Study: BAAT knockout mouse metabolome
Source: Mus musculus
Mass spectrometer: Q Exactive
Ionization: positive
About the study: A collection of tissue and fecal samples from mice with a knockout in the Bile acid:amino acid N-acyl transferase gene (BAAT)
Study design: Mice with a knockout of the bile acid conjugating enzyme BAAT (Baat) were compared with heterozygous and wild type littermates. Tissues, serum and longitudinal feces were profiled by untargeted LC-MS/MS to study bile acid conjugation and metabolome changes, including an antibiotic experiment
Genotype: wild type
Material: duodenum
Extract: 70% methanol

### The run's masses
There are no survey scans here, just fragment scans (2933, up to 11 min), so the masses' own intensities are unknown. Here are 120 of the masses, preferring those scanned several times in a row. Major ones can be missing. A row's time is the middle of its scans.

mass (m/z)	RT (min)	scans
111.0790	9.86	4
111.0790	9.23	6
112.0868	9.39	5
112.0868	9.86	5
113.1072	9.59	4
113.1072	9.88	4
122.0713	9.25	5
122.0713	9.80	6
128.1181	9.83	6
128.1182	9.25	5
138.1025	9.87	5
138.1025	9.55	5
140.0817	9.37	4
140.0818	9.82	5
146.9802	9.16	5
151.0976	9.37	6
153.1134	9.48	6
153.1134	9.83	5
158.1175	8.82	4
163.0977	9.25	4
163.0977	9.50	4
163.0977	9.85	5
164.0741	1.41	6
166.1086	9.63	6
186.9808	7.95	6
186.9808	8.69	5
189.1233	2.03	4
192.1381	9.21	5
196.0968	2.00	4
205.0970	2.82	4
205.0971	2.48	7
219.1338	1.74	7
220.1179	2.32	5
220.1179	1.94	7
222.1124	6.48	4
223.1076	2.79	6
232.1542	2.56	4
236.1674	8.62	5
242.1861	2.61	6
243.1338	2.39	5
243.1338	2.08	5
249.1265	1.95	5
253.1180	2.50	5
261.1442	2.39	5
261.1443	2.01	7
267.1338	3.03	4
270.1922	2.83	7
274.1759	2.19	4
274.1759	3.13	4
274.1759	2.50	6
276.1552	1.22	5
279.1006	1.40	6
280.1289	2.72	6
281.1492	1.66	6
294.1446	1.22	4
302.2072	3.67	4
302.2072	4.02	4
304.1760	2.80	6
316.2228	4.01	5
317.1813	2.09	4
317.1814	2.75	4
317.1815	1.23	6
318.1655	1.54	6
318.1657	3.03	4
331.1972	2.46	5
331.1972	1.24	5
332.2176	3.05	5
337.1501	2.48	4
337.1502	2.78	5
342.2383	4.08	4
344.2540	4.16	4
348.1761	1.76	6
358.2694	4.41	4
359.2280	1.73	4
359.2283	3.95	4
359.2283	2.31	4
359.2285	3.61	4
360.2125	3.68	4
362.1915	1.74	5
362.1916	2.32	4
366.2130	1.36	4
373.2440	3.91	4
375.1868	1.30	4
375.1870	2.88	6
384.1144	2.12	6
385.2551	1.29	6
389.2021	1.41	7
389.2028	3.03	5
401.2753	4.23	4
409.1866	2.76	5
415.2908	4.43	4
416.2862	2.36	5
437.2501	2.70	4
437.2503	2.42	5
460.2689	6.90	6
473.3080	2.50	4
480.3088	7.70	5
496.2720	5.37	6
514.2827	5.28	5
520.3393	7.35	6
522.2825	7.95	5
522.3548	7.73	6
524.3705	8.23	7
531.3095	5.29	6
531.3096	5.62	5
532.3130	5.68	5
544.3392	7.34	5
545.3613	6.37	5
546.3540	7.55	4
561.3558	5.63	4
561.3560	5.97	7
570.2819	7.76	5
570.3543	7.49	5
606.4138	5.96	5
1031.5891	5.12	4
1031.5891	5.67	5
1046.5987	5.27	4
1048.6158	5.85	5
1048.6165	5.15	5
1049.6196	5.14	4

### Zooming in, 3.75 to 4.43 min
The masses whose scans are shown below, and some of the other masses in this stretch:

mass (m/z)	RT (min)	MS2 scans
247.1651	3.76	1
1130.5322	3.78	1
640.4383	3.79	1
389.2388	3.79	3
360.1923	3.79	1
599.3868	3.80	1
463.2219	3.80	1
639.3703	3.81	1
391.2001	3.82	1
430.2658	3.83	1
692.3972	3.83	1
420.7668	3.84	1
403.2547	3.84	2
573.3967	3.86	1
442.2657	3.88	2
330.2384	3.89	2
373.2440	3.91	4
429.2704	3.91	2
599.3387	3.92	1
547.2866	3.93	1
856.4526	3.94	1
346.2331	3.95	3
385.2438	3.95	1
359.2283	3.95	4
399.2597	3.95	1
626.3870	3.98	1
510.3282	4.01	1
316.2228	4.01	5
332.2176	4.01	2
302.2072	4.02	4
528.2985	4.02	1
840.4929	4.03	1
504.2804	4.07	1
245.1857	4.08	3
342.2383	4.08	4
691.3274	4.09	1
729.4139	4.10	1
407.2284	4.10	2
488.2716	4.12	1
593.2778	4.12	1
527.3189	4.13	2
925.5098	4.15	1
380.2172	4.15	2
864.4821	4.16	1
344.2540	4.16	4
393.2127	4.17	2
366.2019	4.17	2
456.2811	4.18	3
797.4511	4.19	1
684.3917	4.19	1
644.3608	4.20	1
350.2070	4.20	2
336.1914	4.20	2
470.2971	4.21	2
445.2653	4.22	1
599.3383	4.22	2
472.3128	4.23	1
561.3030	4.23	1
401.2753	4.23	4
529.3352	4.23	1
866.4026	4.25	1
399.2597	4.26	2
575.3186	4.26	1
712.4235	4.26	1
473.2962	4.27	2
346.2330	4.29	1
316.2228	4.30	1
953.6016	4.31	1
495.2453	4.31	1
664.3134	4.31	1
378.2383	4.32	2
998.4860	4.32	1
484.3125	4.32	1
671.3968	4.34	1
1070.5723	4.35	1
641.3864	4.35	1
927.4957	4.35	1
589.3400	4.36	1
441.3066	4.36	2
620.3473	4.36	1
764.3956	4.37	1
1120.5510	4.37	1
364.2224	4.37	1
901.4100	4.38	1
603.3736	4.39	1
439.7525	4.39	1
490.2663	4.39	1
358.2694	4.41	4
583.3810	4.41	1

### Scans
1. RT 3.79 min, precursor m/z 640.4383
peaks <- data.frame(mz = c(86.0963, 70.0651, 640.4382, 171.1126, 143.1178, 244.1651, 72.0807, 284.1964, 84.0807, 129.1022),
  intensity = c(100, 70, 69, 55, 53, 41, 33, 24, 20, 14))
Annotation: Likely formula C31H57N7O7 ([M+H]+, ion C31H58N7O7+).
Assigned peaks:
  640.4382 precursor
  284.1964 C14H26N3O3+
  244.1651 C11H22N3O3+
  171.1126 C8H15N2O2+
  143.1178 C7H15N2O+
  129.1022 C6H13N2O+
  86.0963 C5H12N+
  84.0807 C5H10N+
  72.0807 C4H10N+
  70.0651 C4H8N+

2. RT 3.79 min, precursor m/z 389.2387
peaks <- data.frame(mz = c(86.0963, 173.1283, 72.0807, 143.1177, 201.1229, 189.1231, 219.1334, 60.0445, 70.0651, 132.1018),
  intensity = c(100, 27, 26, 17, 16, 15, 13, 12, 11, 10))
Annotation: Likely formula C17H32N4O6 ([M+H]+, ion C17H33N4O6+). Class: Polypeptides.
Assigned peaks:
  219.1334 C9H19N2O4+
  201.1229 C9H17N2O3+
  189.1231 C8H17N2O3+
  173.1283 C8H17N2O2+
  143.1177 C7H15N2O+
  132.1018 C6H14NO2+
  86.0963 C5H12N+
  72.0807 C4H10N+
  70.0651 C4H8N+
  60.0445 C2H6NO+

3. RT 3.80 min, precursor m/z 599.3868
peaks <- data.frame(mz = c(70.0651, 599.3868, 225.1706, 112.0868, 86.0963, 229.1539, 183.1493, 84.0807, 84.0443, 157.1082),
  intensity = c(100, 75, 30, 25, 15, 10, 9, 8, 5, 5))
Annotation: Composition C27H51N8O7+; not identified further.
Assigned peaks:
  599.3868 precursor
  229.1539 C11H21N2O3+
  225.1706 C11H21N4O+
  183.1493 C10H19N2O+
  157.1082 C6H13N4O+
  112.0868 C5H10N3+
  86.0963 C5H12N+
  84.0807 C5H10N+
  84.0443 C4H6NO+
  70.0651 C4H8N+

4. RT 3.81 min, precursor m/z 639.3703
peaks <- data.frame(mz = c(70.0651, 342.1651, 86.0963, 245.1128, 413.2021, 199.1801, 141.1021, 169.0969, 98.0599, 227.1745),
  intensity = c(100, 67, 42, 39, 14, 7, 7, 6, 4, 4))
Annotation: Likely formula C30H50N6O9 ([M+H]+, ion C30H51N6O9+). Class: Polypeptides.
Structure candidates for C30H50N6O9 [M+H]+, most likely first:
  CCC(C)C(N)C(=O)NC(C(=O)NC(C)C(=O)N1CCCC1C(=O)N1CCCC1C(=O)NC(CCC(=O)O)C(=O)O)C(C)CC (in silico): 8%
  CCC(C)C(N)C(=O)NC(CC(C)C)C(=O)NC(C)C(=O)N1CCCC1C(=O)N1CCCC1C(=O)NC(CCC(=O)O)C(=O)O (in silico): 3%
  other: 89%
Assigned peaks:
  413.2021 C18H29N4O7+
  342.1651 C15H24N3O6+
  245.1128 C10H17N2O5+
  227.1745 C12H23N2O2+
  199.1801 C11H23N2O+
  169.0969 C8H13N2O2+
  141.1021 C7H13N2O+
  98.0599 C5H8NO+
  86.0963 C5H12N+
  70.0651 C4H8N+

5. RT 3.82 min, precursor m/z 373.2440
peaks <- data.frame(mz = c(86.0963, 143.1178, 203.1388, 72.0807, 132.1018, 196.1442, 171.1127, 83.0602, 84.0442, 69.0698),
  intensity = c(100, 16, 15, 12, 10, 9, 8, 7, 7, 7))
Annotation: Likely formula C17H32N4O5 ([M+H]+, ion C17H33N4O5+).
Structure candidates for C17H32N4O5 [M+H]+, most likely first:
  CCC(C)C(NC(=O)CN)C(=O)NC(CC(C)C)C(=O)NC(C)C(=O)O: 7%
  CCC(C)C(NC(=O)C(C)NC(=O)C(NC(=O)CN)C(C)CC)C(=O)O (in silico): 5%
  other: 88%
Assigned peaks:
  203.1388 C9H19N2O3+
  196.1442 C10H18N3O+
  171.1127 C8H15N2O2+
  143.1178 C7H15N2O+
  132.1018 C6H14NO2+
  86.0963 C5H12N+
  84.0442 C4H6NO+
  83.0602 C4H7N2+
  72.0807 C4H10N+
  69.0698 C5H9+

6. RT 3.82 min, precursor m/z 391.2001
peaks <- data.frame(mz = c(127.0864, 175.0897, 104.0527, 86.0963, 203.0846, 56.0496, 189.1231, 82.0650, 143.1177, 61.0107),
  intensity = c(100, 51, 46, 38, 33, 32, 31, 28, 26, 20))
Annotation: Likely formula C16H30N4O5S ([M+H]+, ion C16H31N4O5S+). Class: Polypeptides.
Assigned peaks:
  189.1231 C8H17N2O3+
  175.0897 C7H15N2OS+
  143.1177 C7H15N2O+
  127.0864 C6H11N2O+
  104.0527 C4H10NS+
  86.0963 C5H12N+
  82.0650 C5H8N+
  61.0107 C2H5S+
  56.0496 C3H6N+

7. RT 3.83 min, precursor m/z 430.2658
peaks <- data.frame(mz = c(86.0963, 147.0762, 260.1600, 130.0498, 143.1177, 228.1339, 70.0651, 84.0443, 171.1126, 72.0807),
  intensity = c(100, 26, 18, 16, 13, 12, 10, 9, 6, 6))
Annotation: Likely formula C19H35N5O6 ([M+H]+, ion C19H36N5O6+).
Assigned peaks:
  260.1600 C11H22N3O4+
  228.1339 C10H18N3O3+
  171.1126 C8H15N2O2+
  147.0762 C5H11N2O3+
  143.1177 C7H15N2O+
  130.0498 C5H8NO3+
  86.0963 C5H12N+
  84.0443 C4H6NO+
  72.0807 C4H10N+
  70.0651 C4H8N+

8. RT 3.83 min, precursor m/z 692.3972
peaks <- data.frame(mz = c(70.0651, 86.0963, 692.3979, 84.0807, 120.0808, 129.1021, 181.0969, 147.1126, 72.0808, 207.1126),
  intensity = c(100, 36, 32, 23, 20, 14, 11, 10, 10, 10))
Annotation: Likely formula C33H53N7O9 ([M+H]+, ion C33H54N7O9+). Class: Polypeptides.
Structure candidates for C33H53N7O9 [M+H]+, most likely first:
  CC(C)CC(NC(=O)C(NC(=O)C1CCCN1C(=O)C(Cc1ccccc1)NC(=O)C(N)CO)C(C)O)C(=O)NC(CCCCN)C(=O)O (in silico): 11%
  other: 89%
Assigned peaks:
  692.3979 precursor
  207.1126 C11H15N2O2+
  181.0969 C9H13N2O2+
  147.1126 C6H15N2O2+
  129.1021 C6H13N2O+
  120.0808 C8H10N+
  86.0963 C5H12N+
  84.0807 C5H10N+
  72.0808 C4H10N+
  70.0651 C4H8N+

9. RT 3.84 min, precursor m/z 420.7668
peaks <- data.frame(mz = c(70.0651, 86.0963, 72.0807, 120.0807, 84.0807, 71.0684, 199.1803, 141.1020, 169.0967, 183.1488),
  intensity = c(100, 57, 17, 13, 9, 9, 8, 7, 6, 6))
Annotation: By mass alone: 169.0967 C8H13N2O2+, 141.1020 C7H13N2O+, 120.0807 C8H10N+, 86.0963 C5H12N+, 84.0807 C5H10N+, 72.0807 C4H10N+, 70.0651 C4H8N+. Possible markers: 86.0963 (leucine or isoleucine immonium), 70.0651 (proline immonium). No confident formula. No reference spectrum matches.

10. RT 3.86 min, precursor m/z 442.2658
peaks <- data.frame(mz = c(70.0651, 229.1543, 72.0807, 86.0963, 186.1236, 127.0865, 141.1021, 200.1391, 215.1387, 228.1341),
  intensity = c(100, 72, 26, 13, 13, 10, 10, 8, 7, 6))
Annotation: Likely formula C20H35N5O6 ([M+H]+, ion C20H36N5O6+).
Structure candidates for C20H35N5O6 [M+H]+, most likely first:
  CCC(C)C(NC(=O)C1CCCN1C(=O)C(NC(=O)C(N)CC(N)=O)C(C)C)C(=O)O (in silico): 10%
  CC(C)CC(NC(=O)C1CCCN1C(=O)C(NC(=O)C(N)CC(N)=O)C(C)C)C(=O)O (in silico): 5%
  other: 85%
Assigned peaks:
  229.1543 C11H21N2O3+
  228.1341 C10H18N3O3+
  215.1387 C10H19N2O3+
  200.1391 C9H18N3O2+
  186.1236 C8H16N3O2+
  141.1021 C7H13N2O+
  127.0865 C6H11N2O+
  86.0963 C5H12N+
  72.0807 C4H10N+
  70.0651 C4H8N+

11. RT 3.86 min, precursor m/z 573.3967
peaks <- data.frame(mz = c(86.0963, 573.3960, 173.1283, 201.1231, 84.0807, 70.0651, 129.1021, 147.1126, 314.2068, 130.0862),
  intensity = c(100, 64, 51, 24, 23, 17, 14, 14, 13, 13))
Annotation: Likely formula C27H52N6O7 ([M+H]+, ion C27H53N6O7+). Class: Carboxylic acids and derivatives.
Assigned peaks:
  573.3960 precursor
  314.2068 C15H28N3O4+
  201.1231 C9H17N2O3+
  173.1283 C8H17N2O2+
  147.1126 C6H15N2O2+
  130.0862 C6H12NO2+
  129.1021 C6H13N2O+
  86.0963 C5H12N+
  84.0807 C5H10N+
  70.0651 C4H8N+

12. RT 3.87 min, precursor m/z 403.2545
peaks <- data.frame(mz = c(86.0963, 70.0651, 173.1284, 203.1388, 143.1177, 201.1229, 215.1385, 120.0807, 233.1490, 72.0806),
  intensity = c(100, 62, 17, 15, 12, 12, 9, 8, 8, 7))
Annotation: Likely formula C18H34N4O6 ([M+H]+, ion C18H35N4O6+).
Assigned peaks:
  233.1490 C10H21N2O4+
  215.1385 C10H19N2O3+
  203.1388 C9H19N2O3+
  201.1229 C9H17N2O3+
  173.1284 C8H17N2O2+
  143.1177 C7H15N2O+
  120.0807 C8H10N+
  86.0963 C5H12N+
  72.0806 C4H10N+
  70.0651 C4H8N+

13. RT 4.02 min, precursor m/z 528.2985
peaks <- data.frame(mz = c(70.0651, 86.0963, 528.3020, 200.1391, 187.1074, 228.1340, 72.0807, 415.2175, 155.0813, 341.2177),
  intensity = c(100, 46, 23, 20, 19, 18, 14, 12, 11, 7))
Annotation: Composition C21H47NNaO12+; not identified further. Another ion of the same compound would help confirm this.
Assigned peaks:
  528.3020 precursor
  415.2175 C17H35O11+
  341.2177 C15H33O8+
  86.0963 C5H12N+
  72.0807 C4H10N+
  70.0651 C4H8N+

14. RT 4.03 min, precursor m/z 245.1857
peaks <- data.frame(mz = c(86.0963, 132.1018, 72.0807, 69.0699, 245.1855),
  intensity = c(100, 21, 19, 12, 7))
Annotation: Leucylleucine, CC(C)CC(N)C(=O)NC(CC(C)C)C(=O)O or a close isomer (C12H24N2O3, [M+H]+). Class: Carboxylic acids and derivatives.
Assigned peaks:
  245.1855 precursor
  132.1018 C6H14NO2+
  86.0963 C5H12N+
  72.0807 C4H10N+
  69.0699 C5H9+

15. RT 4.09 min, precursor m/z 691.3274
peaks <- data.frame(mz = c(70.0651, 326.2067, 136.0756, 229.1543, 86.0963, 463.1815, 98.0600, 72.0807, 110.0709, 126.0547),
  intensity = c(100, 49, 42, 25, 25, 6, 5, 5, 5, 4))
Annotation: Likely formula C32H46N6O11 ([M+H]+, ion C32H47N6O11+). Class: Polypeptides.
Assigned peaks:
  463.1815 C21H27N4O8+
  326.2067 C16H28N3O4+
  229.1543 C11H21N2O3+
  136.0756 C8H10NO+
  126.0547 C6H8NO2+
  110.0709 C5H8N3+
  98.0600 C5H8NO+
  86.0963 C5H12N+
  72.0807 C4H10N+
  70.0651 C4H8N+

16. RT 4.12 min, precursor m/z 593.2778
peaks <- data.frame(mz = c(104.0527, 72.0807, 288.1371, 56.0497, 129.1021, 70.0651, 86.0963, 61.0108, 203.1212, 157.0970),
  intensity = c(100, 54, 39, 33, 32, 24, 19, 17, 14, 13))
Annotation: Likely formula C24H44N6O7S2 ([M+H]+, ion C24H45N6O7S2+).
Assigned peaks:
  203.1212 C9H19N2OS+
  157.0970 C7H13N2O2+
  129.1021 C6H13N2O+
  104.0527 C4H10NS+
  86.0963 C5H12N+
  72.0807 C4H10N+
  70.0651 C4H8N+
  61.0108 C2H5S+
  56.0497 C3H6N+

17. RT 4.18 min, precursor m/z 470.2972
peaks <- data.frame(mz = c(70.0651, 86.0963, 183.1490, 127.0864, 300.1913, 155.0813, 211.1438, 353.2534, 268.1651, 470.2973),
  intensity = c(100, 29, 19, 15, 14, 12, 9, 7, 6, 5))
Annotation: Likely formula C22H39N5O6 ([M+H]+, ion C22H40N5O6+). Class: Polypeptides.
Assigned peaks:
  470.2973 precursor
  353.2534 C18H33N4O3+
  300.1913 C14H26N3O4+
  268.1651 C13H22N3O3+
  211.1438 C11H19N2O2+
  183.1490 C10H19N2O+
  155.0813 C7H11N2O2+
  127.0864 C6H11N2O+
  86.0963 C5H12N+
  70.0651 C4H8N+

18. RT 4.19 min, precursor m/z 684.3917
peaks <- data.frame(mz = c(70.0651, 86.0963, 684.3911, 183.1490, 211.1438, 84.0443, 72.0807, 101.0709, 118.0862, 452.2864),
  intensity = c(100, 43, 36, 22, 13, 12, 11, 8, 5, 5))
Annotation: Likely formula C31H53N7O10 ([M+H]+, ion C31H54N7O10+).
Assigned peaks:
  684.3911 precursor
  211.1438 C11H19N2O2+
  183.1490 C10H19N2O+
  118.0862 C5H12NO2+
  101.0709 C4H9N2O+
  86.0963 C5H12N+
  84.0443 C4H6NO+
  72.0807 C4H10N+
  70.0651 C4H8N+

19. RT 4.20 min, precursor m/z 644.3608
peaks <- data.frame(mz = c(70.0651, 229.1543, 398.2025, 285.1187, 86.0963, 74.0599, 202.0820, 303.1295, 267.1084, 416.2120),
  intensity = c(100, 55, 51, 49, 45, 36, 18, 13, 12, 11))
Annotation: Likely formula C28H49N7O10 ([M+H]+, ion C28H50N7O10+).
Assigned peaks:
  303.1295 C11H19N4O6+
  267.1084 C11H15N4O4+
  229.1543 C11H21N2O3+
  202.0820 C7H12N3O4+
  86.0963 C5H12N+
  74.0599 C3H8NO+
  70.0651 C4H8N+

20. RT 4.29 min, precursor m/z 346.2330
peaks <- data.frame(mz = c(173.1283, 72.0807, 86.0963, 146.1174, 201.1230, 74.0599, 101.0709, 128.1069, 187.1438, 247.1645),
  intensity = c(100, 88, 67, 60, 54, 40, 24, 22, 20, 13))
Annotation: Likely formula C16H31N3O5 ([M+H]+, ion C16H32N3O5+). Class: Polypeptides.
Assigned peaks:
  247.1645 C11H23N2O4+ (loss of C5H9NO)
  201.1230 C9H17N2O3+
  187.1438 C9H19N2O2+
  173.1283 C8H17N2O2+
  146.1174 C7H16NO2+
  128.1069 C7H14NO+
  101.0709 C4H9N2O+
  86.0963 C5H12N+
  74.0599 C3H8NO+
  72.0807 C4H10N+

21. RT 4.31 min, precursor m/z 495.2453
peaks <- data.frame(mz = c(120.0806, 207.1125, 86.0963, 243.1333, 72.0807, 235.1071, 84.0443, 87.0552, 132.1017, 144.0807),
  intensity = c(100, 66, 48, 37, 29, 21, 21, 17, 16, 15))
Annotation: Likely formula C23H34N4O8 ([M+H]+, ion C23H35N4O8+). Class: Polypeptides.
Structure candidates for C23H34N4O8 [M+H]+, most likely first:
  CC(C)CC(NC(=O)C(CCC(=O)O)NC(=O)C(Cc1ccccc1)NC(=O)C(N)CO)C(=O)O (in silico): 12%
  CCC(C)C(NC(=O)C(CCC(=O)O)NC(=O)C(Cc1ccccc1)NC(=O)C(N)CO)C(=O)O (in silico): 5%
  other: 83%
Assigned peaks:
  243.1333 C11H19N2O4+
  235.1071 C12H15N2O3+
  207.1125 C11H15N2O2+
  144.0807 C10H10N+
  132.1017 C6H14NO2+
  120.0806 C8H10N+
  87.0552 C3H7N2O+
  86.0963 C5H12N+
  84.0443 C4H6NO+
  72.0807 C4H10N+

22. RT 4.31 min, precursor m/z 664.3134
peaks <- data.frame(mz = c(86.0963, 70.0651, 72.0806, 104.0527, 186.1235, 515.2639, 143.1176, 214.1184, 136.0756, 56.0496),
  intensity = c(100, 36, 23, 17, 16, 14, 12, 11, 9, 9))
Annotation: Likely formula C27H49N7O8S2 ([M+H]+, ion C27H50N7O8S2+). Class: Carboxylic acids and derivatives.
Structure candidates for C27H49N7O8S2 [M+H]+, most likely first:
  CCC(C)C(NC(=O)CNC(=O)C(N)CCSC)C(=O)NC(CC(N)=O)C(=O)NC(C(=O)NC(CCSC)C(=O)O)C(C)C (in silico): 12%
  other: 88%
Assigned peaks:
  515.2639 C22H39N6O6S+
  214.1184 C9H16N3O3+
  186.1235 C8H16N3O2+
  143.1176 C7H15N2O+
  136.0756 C8H10NO+
  104.0527 C4H10NS+
  86.0963 C5H12N+
  72.0806 C4H10N+
  70.0651 C4H8N+
  56.0496 C3H6N+

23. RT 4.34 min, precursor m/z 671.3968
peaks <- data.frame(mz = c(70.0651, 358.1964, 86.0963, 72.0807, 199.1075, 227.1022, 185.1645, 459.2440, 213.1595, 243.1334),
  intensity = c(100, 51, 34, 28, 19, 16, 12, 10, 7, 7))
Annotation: Likely formula C31H54N6O10 ([M+H]+, ion C31H55N6O10+).
Assigned peaks:
  459.2440 C20H35N4O8+
  358.1964 C16H28N3O6+
  243.1334 C11H19N2O4+
  227.1022 C10H15N2O4+
  213.1595 C11H21N2O2+
  199.1075 C9H15N2O3+
  185.1645 C10H21N2O+
  86.0963 C5H12N+
  72.0807 C4H10N+
  70.0651 C4H8N+

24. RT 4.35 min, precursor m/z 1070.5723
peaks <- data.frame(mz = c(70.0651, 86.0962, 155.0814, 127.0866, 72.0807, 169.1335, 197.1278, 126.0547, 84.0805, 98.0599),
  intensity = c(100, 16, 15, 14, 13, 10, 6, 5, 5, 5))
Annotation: By mass alone: 169.1335 C9H17N2O+, 155.0814 C7H11N2O2+, 127.0866 C6H11N2O+, 126.0547 C6H8NO2+, 86.0962 C5H12N+, 84.0805 C5H10N+, 72.0807 C4H10N+, 70.0651 C4H8N+. Possible markers: 86.0962 (leucine or isoleucine immonium), 70.0651 (proline immonium). No confident formula. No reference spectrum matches.

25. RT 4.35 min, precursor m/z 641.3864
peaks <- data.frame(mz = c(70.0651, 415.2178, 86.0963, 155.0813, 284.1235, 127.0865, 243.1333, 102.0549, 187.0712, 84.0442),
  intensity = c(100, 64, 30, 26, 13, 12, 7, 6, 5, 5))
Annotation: Likely formula C30H52N6O9 ([M+H]+, ion C30H53N6O9+).
Assigned peaks:
  415.2178 C18H31N4O7+
  284.1235 C12H18N3O5+
  243.1333 C11H19N2O4+
  187.0712 C7H11N2O4+
  155.0813 C7H11N2O2+
  127.0865 C6H11N2O+
  102.0549 C4H8NO2+
  86.0963 C5H12N+
  84.0442 C4H6NO+
  70.0651 C4H8N+

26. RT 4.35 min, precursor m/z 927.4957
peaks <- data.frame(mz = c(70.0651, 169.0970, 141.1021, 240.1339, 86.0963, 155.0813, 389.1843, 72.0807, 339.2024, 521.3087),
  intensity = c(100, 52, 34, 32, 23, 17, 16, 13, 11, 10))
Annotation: By mass alone: 169.0970 C8H13N2O2+, 155.0813 C7H11N2O2+, 141.1021 C7H13N2O+, 86.0963 C5H12N+, 72.0807 C4H10N+, 70.0651 C4H8N+. Possible markers: 86.0963 (leucine or isoleucine immonium), 70.0651 (proline immonium). No confident formula. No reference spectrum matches.

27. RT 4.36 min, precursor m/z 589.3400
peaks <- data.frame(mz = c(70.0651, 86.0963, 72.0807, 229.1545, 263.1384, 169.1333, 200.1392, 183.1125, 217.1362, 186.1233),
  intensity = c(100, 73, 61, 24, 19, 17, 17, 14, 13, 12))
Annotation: By mass alone: 169.1333 C9H17N2O+, 86.0963 C5H12N+, 72.0807 C4H10N+, 70.0651 C4H8N+. Possible markers: 86.0963 (leucine or isoleucine immonium), 70.0651 (proline immonium). No confident formula. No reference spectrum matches.

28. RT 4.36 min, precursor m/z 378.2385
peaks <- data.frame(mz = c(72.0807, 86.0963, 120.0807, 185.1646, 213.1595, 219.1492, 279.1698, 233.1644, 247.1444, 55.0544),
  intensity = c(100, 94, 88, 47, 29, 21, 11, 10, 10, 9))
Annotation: Likely formula C20H31N3O4 ([M+H]+, ion C20H32N3O4+). Class: Polypeptides.
Structure candidates for C20H31N3O4 [M+H]+, most likely first:
  Val-Leu-Phe, CC(C)CC(NC(=O)C(N)C(C)C)C(=O)NC(Cc1ccccc1)C(=O)O: 19%
  Val-Ile-Phe, CCC(C)C(NC(=O)C(N)C(C)C)C(=O)NC(Cc1ccccc1)C(=O)O: 8%
  other: 73%
Assigned peaks:
  279.1698 C15H23N2O3+ (loss of C5H9NO)
  247.1444 C14H19N2O2+
  233.1644 C14H21N2O+
  219.1492 C13H19N2O+
  213.1595 C11H21N2O2+
  185.1646 C10H21N2O+
  120.0807 C8H10N+
  86.0963 C5H12N+
  72.0807 C4H10N+
  55.0544 C4H7+

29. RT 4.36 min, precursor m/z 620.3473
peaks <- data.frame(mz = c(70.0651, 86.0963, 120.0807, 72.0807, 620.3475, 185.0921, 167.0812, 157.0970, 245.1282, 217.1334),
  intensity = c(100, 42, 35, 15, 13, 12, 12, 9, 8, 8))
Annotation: Tentative composition C30H47N6O8+. The selected precursor is its M+1 isotope peak.

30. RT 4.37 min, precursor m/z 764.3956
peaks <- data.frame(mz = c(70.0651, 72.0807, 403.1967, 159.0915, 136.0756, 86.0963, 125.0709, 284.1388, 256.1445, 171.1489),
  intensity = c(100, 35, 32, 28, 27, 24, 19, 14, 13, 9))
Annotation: Likely CC(C)C(N)C(=O)NC(C(=O)NC(Cc1ccc(O)cc1)C(=O)N1CCCC1C(=O)NC(Cc1c[nH]c2ccccc12)C(=O)NC(C(=O)O)C(C)O)C(C)C or a close isomer (C39H53N7O9, [M+H]+). Class: Polypeptides.
Assigned peaks:
  284.1388 C16H18N3O2+
  256.1445 C15H18N3O+
  171.1489 C9H19N2O+
  159.0915 C10H11N2+
  136.0756 C8H10NO+
  125.0709 C6H9N2O+
  86.0963 C5H12N+
  72.0807 C4H10N+
  70.0651 C4H8N+

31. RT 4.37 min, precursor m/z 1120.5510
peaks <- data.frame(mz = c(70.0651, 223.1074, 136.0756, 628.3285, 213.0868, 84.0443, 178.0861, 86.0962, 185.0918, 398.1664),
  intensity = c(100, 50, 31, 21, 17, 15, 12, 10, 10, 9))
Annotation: By mass alone: 136.0756 C8H10NO+, 86.0962 C5H12N+, 84.0443 C4H6NO+, 70.0651 C4H8N+. Possible markers: 136.0756 (tyrosine immonium), 70.0651 (proline immonium). No confident formula. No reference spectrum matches.

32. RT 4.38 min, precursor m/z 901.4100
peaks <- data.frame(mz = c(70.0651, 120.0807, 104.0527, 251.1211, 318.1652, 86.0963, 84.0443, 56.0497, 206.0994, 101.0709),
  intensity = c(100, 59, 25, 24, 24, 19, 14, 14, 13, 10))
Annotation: By mass alone: 120.0807 C8H10N+, 101.0709 C4H9N2O+, 86.0963 C5H12N+, 84.0443 C4H6NO+, 70.0651 C4H8N+, 56.0497 C3H6N+. Possible markers: 120.0807 (phenylalanine immonium), 86.0963 (leucine or isoleucine immonium), 70.0651 (proline immonium). No confident formula. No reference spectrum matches.

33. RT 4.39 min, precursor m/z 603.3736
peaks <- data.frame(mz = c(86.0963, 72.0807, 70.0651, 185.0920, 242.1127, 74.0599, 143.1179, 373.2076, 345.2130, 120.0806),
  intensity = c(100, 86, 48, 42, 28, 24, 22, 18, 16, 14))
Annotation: Tentative composition C27H51N6O9+.
Assigned peaks:
  373.2076 C16H29N4O6+
  345.2130 C15H29N4O5+
  242.1127 C10H16N3O4+
  185.0920 C8H13N2O3+
  143.1179 C7H15N2O+
  120.0806 C8H10N+
  86.0963 C5H12N+
  74.0599 C3H8NO+
  72.0807 C4H10N+
  70.0651 C4H8N+

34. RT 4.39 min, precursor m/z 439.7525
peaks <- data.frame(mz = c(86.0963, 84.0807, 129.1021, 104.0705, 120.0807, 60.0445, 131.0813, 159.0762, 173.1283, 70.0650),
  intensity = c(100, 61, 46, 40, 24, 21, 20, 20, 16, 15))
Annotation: By mass alone: 173.1283 C8H17N2O2+, 159.0762 C6H11N2O3+, 131.0813 C5H11N2O2+, 129.1021 C6H13N2O+, 120.0807 C8H10N+, 104.0705 C4H10NO2+, 86.0963 C5H12N+, 84.0807 C5H10N+, 70.0650 C4H8N+, 60.0445 C2H6NO+. Possible markers: 120.0807 (phenylalanine immonium), 86.0963 (leucine or isoleucine immonium), 84.0807 (lysine or pipecolate immonium). No confident formula. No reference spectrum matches.

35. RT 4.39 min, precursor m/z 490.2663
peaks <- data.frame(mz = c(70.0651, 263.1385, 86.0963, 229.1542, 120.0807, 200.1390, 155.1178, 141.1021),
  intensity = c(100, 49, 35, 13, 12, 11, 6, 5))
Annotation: Composition C24H36N5O6+; not identified further. This scan alone may not settle the call.
Assigned peaks:
  263.1385 C14H19N2O3+
  229.1542 C11H21N2O3+
  200.1390 C9H18N3O2+
  155.1178 C8H15N2O+
  141.1021 C7H13N2O+
  120.0807 C8H10N+
  86.0963 C5H12N+
  70.0651 C4H8N+

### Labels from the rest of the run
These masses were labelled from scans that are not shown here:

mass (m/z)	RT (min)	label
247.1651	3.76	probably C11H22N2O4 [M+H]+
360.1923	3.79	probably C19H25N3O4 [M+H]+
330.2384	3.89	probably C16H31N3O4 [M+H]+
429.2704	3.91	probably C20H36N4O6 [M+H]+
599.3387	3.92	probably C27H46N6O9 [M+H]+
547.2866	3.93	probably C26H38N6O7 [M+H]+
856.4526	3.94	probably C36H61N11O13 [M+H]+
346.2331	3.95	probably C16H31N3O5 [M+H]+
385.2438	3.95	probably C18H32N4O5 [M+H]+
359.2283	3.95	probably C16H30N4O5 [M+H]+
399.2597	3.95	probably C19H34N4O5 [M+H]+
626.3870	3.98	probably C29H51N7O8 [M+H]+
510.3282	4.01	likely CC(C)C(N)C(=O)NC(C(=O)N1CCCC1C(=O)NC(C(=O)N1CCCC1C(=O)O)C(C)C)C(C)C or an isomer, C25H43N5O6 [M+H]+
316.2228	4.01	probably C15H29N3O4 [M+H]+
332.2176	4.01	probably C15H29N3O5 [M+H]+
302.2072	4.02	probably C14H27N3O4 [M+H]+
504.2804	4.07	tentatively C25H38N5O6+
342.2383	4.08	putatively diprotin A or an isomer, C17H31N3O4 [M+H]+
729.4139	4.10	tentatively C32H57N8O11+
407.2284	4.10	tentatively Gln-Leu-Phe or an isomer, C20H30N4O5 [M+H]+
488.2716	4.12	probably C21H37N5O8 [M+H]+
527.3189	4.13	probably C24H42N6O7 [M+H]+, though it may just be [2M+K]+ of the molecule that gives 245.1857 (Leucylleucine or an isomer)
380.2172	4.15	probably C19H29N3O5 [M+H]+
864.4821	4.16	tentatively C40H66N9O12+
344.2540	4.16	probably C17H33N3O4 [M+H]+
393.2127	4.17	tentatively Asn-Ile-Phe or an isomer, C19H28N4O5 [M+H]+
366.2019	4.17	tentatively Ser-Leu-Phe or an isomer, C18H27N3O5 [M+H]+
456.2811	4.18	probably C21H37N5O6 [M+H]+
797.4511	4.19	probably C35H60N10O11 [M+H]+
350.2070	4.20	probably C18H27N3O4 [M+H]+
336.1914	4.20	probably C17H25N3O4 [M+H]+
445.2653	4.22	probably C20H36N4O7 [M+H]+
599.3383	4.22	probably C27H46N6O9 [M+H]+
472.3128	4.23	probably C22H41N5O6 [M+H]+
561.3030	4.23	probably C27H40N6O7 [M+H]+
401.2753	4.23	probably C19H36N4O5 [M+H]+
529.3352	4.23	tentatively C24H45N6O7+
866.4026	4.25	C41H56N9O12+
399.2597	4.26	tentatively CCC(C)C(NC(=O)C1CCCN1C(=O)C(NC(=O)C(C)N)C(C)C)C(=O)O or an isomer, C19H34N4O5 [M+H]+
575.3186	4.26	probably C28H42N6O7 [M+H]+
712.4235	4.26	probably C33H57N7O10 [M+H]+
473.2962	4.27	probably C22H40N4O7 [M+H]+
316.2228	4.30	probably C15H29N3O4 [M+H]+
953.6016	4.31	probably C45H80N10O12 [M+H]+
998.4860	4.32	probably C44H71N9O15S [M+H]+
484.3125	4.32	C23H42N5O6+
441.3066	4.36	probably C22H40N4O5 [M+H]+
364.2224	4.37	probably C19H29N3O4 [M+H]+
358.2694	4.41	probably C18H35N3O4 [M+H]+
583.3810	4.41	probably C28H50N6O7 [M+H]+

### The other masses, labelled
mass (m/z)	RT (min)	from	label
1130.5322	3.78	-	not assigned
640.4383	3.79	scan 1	probably C31H57N7O7 [M+H]+
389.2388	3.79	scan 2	probably C17H32N4O6 [M+H]+
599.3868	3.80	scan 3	C27H51N8O7+
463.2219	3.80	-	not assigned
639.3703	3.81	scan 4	probably C30H50N6O9 [M+H]+
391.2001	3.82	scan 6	probably C16H30N4O5S [M+H]+
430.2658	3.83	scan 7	probably C19H35N5O6 [M+H]+
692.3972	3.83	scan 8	probably C33H53N7O9 [M+H]+
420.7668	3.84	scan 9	not assigned
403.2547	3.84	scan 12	probably C18H34N4O6 [M+H]+
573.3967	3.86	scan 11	probably C27H52N6O7 [M+H]+
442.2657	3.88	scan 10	probably C20H35N5O6 [M+H]+
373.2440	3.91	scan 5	probably C17H32N4O5 [M+H]+
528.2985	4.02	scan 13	probably C21H47NNaO12+
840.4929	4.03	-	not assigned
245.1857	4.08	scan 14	Leucylleucine or an isomer, C12H24N2O3 [M+H]+
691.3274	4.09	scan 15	probably C32H46N6O11 [M+H]+
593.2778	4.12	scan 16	probably C24H44N6O7S2 [M+H]+
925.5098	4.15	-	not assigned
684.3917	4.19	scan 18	probably C31H53N7O10 [M+H]+
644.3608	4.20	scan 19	probably C28H49N7O10 [M+H]+
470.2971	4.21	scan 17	probably C22H39N5O6 [M+H]+
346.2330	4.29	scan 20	probably C16H31N3O5 [M+H]+
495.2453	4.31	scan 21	probably C23H34N4O8 [M+H]+
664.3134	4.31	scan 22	probably C27H49N7O8S2 [M+H]+
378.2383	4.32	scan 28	probably C20H31N3O4 [M+H]+
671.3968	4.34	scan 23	probably C31H54N6O10 [M+H]+
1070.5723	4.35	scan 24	not assigned
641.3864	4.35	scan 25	probably C30H52N6O9 [M+H]+
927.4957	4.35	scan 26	not assigned
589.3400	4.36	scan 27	not assigned
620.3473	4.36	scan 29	perhaps an isotope peak of C30H47N6O8+
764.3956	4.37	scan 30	likely CC(C)C(N)C(=O)NC(C(=O)NC(Cc1ccc(O)cc1)C(=O)N1CCCC1C(=O)NC(Cc1c[nH]c2ccccc12)C(=O)NC(C(=O)O)C(C)O)C(C)C or an isomer, C39H53N7O9 [M+H]+
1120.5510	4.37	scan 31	not assigned
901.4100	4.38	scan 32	not assigned
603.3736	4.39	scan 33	tentatively C27H51N6O9+
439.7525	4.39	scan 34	not assigned
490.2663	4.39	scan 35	probably C24H36N5O6+